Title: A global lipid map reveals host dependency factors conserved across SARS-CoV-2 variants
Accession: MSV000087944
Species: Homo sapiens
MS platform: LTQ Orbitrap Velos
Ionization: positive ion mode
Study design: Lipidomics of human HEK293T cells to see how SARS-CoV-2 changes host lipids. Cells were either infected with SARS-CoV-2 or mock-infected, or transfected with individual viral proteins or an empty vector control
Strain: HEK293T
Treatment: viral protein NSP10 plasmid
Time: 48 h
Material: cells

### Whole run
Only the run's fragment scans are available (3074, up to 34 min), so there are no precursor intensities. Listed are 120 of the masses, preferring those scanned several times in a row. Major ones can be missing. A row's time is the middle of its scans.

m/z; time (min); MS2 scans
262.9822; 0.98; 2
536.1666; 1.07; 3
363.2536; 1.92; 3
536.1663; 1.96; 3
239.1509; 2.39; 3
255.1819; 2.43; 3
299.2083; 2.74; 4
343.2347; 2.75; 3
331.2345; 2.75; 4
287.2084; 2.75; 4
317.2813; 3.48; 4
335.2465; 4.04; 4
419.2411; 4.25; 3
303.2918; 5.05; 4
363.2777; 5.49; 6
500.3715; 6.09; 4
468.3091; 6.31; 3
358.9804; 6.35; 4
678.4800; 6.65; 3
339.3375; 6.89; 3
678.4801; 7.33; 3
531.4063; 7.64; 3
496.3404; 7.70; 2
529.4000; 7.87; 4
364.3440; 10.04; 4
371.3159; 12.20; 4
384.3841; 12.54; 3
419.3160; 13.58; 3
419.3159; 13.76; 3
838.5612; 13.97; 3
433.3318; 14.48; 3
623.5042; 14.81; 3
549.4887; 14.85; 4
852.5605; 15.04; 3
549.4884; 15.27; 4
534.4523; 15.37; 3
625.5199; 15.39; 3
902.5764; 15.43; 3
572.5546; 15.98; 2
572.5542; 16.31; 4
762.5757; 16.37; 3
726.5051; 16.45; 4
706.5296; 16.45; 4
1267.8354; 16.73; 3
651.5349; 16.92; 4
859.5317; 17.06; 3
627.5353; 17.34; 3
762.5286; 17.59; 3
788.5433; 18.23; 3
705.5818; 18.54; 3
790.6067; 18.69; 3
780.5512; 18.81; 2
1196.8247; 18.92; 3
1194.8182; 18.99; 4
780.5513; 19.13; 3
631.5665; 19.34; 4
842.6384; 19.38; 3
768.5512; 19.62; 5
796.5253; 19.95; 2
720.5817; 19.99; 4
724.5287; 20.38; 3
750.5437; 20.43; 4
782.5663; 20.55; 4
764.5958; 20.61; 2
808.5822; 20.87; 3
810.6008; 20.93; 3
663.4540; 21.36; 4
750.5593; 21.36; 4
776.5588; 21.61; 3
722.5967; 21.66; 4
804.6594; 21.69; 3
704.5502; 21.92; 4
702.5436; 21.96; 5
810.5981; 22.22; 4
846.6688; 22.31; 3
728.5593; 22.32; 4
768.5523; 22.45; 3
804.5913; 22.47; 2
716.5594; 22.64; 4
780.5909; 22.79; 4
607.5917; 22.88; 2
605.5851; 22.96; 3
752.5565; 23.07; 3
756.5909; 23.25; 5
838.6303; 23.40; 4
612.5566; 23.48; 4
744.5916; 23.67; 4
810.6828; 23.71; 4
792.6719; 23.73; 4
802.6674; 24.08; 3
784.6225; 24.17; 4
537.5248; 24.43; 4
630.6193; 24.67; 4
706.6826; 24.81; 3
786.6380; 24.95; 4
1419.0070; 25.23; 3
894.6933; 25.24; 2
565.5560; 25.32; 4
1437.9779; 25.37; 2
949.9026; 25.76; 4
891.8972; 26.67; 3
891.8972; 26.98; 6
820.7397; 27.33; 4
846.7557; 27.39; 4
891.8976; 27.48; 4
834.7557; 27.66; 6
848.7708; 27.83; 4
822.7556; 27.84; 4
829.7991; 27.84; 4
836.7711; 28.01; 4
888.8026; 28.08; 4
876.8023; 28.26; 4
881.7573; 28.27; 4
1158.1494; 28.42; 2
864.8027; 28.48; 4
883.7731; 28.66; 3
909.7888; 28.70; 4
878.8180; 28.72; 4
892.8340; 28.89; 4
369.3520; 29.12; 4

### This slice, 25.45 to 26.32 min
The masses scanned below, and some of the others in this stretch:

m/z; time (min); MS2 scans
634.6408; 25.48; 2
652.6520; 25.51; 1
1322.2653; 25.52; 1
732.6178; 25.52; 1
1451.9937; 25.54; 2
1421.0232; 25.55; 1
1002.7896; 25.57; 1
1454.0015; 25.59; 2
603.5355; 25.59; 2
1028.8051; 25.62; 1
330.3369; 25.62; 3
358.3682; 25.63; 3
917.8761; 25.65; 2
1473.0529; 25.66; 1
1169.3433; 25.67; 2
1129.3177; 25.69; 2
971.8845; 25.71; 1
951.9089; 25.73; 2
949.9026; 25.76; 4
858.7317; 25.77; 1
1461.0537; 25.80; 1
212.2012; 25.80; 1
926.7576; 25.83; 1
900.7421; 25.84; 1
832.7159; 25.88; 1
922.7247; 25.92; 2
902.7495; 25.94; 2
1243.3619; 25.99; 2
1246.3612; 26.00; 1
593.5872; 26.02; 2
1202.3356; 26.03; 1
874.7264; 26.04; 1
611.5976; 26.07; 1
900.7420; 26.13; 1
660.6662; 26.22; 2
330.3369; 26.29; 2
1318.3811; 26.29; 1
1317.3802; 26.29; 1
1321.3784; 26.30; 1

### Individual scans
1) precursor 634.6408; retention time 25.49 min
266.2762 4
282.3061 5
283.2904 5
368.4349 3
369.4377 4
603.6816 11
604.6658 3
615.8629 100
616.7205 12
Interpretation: Best ion formula, uncertain: C42H82NO2+. The selected precursor is its M+2 isotope peak.

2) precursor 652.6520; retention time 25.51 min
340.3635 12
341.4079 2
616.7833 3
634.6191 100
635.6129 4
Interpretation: Best ion formula, uncertain: C42H84NO3+. The selected precursor is its M+2 isotope peak.

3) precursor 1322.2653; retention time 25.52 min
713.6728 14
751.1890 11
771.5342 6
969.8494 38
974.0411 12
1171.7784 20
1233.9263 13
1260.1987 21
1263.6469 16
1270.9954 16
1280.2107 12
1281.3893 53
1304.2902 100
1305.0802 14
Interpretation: Best ion formula, uncertain: C84H166N2NaO6+. This ion alone may not settle the call.

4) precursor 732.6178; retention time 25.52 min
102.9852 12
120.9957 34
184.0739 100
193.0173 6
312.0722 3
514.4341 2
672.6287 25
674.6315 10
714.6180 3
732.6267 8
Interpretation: Formula candidates: C42H86NO6S+ 0.09.

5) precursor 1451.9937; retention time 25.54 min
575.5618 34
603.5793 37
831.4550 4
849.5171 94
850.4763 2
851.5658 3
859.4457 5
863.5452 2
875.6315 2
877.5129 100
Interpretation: Best ion formula, uncertain: C79H146NaO17P2+. A better scan would help confirm this. Some main peaks are unassigned, so the spectrum may be mixed.

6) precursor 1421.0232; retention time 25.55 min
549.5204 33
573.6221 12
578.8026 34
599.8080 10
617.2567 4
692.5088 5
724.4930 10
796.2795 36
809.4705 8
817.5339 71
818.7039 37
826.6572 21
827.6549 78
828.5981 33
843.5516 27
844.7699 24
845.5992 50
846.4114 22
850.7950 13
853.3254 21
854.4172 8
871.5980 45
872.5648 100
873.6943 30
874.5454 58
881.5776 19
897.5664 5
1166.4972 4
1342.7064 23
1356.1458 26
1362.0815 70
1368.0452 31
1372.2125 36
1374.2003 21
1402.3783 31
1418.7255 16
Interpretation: Best ion formula, uncertain: C77H148NO17P2+. A better scan would help confirm this. Some main peaks are unassigned, so the spectrum may be mixed.

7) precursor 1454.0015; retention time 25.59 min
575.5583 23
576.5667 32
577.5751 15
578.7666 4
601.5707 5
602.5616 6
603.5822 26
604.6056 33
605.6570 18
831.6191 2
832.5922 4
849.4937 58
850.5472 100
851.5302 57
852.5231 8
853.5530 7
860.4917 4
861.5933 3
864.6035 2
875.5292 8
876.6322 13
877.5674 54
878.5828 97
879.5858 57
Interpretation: Best ion formula, uncertain: C79H146NaO17P2+. The selected precursor is its M+2 isotope peak.

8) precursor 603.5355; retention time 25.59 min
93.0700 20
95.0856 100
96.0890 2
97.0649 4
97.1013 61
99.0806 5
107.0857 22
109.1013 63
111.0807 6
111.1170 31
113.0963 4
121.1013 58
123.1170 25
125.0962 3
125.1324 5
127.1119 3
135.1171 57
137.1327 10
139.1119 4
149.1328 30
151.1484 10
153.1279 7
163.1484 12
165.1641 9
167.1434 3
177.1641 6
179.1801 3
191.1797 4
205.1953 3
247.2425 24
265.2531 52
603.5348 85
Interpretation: Ion formula C39H71O4+; adduct and structure open.
Peak assignments:
  93.0700 = C7H9+
  95.0856 = C7H11+
  97.0649 = C6H9O+
  97.1013 = C7H13+
  99.0806 = C6H11O+
  107.0857 = C8H11+
  109.1013 = C8H13+
  111.0807 = C7H11O+
  111.1170 = C8H15+
  121.1013 = C9H13+
  123.1170 = C9H15+
  125.1324 = C9H17+
  135.1171 = C10H15+
  137.1327 = C10H17+
  149.1328 = C11H17+
  151.1484 = C11H19+
  153.1279 = C10H17O+
  163.1484 = C12H19+
  165.1641 = C12H21+
  177.1641 = C13H21+
  247.2425 = C18H31+
  265.2531 = C18H33O+
  603.5348 = precursor

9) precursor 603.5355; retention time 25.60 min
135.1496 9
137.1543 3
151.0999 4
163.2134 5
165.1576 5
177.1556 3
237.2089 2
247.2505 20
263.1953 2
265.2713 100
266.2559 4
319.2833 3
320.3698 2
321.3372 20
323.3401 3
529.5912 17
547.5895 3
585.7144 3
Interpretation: Best ion formula, uncertain: C39H71O4+. A better scan would help confirm this. Some main peaks are unassigned, so the spectrum may be mixed.

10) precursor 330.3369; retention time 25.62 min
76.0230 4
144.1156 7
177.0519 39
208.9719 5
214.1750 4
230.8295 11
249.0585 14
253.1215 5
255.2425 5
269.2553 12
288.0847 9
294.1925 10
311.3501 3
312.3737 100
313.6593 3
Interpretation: Best ion formula, uncertain: C20H44NO2+. Some main peaks are unassigned, so the spectrum may be mixed.

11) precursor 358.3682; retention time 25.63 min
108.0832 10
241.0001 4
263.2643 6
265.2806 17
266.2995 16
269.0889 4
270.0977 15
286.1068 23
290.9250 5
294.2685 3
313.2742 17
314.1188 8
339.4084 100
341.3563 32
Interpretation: Best ion formula, uncertain: C22H48NO2+. Some main peaks are unassigned, so the spectrum may be mixed.

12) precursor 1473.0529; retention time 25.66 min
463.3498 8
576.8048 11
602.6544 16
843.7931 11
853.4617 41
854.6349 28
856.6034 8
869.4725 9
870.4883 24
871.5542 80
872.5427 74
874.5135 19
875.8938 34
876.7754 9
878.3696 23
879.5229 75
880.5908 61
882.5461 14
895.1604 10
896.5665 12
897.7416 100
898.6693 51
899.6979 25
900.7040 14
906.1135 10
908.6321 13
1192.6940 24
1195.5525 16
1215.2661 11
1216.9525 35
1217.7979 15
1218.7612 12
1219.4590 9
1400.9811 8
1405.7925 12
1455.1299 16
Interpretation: Best ion formula, uncertain: C81H152NO17P2+. Some main peaks are unassigned, so the spectrum may be mixed.

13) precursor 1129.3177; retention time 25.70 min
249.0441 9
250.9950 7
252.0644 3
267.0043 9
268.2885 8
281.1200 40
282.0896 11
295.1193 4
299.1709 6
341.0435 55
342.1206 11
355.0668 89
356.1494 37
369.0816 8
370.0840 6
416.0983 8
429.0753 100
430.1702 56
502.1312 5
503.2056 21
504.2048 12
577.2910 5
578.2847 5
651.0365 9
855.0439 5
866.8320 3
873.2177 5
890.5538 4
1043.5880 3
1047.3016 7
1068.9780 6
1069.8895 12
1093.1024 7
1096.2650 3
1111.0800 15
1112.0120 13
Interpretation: Reads as siloxane background ion. A better scan would help confirm this.

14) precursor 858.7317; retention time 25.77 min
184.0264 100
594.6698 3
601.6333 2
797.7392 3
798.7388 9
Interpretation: Best ion formula, uncertain: C50H101NO7P+. A better scan would help confirm this. Some main peaks are unassigned, so the spectrum may be mixed.

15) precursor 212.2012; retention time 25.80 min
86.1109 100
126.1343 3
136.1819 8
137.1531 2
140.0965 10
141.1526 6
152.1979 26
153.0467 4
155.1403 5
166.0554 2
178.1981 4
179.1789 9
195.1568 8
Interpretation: Ion formula C13H26NO+; adduct and structure open. A better scan would help confirm this. Some main peaks are unassigned, so the spectrum may be mixed.

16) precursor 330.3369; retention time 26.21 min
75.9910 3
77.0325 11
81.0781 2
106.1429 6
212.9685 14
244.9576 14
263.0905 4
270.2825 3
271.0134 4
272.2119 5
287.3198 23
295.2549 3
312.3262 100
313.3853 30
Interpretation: Ion formula C20H44NO2+; adduct and structure open.
Peak assignments:
  312.3262 = C20H42NO+ (loss of H2O)

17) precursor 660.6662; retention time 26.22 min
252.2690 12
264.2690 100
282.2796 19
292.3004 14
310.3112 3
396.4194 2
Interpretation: Fragments are those of a ceramide. Mass fits Cer 18:1;O2/26:0, C44H87NO3, as [M+H-H2O]+. Double-bond positions are not determined.
Peak assignments:
  252.2690 = C17H34N+
  264.2690 = C18H34N+
  282.2796 = C18H36NO+
  292.3004 = C20H38N+

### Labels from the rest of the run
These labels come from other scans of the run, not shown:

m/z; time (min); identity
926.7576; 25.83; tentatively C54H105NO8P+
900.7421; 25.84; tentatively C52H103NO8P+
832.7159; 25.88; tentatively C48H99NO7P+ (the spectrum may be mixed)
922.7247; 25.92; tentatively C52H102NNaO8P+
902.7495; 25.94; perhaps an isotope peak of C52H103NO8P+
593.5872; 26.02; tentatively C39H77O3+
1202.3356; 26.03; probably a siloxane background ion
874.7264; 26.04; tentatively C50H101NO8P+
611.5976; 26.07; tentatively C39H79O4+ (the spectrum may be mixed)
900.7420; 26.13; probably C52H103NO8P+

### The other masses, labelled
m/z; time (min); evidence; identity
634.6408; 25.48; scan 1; perhaps an isotope peak of C42H82NO2+
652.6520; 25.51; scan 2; perhaps an isotope peak of C42H84NO3+
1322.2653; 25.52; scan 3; tentatively C84H166N2NaO6+
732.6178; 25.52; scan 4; unassigned
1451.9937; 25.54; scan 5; tentatively C79H146NaO17P2+ (the spectrum may be mixed)
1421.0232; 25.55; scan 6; tentatively C77H148NO17P2+ (the spectrum may be mixed)
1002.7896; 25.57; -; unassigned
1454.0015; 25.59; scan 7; perhaps an isotope peak of C79H146NaO17P2+
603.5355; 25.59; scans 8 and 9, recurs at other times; C39H71O4+ (perhaps background, or a peak's tail)
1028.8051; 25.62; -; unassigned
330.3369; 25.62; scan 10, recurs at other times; tentatively C20H44NO2+ (the spectrum may be mixed) (perhaps background, or a peak's tail)
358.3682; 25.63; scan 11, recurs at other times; tentatively C22H48NO2+ (the spectrum may be mixed) (perhaps background, or a peak's tail)
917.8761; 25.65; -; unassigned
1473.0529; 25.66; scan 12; tentatively C81H152NO17P2+ (the spectrum may be mixed)
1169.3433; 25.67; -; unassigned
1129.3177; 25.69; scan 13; probably a siloxane background ion
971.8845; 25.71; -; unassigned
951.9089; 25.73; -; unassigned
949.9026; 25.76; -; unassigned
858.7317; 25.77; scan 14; tentatively C50H101NO7P+ (the spectrum may be mixed)
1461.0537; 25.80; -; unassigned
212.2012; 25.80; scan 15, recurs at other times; probably C13H26NO+ (the spectrum may be mixed) (perhaps background, or a peak's tail)
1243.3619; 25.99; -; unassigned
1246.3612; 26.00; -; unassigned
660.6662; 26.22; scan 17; Cer 18:1;O2/26:0, C44H87NO3 [M+H-H2O]+
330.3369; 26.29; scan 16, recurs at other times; C20H44NO2+ (perhaps background, or a peak's tail)
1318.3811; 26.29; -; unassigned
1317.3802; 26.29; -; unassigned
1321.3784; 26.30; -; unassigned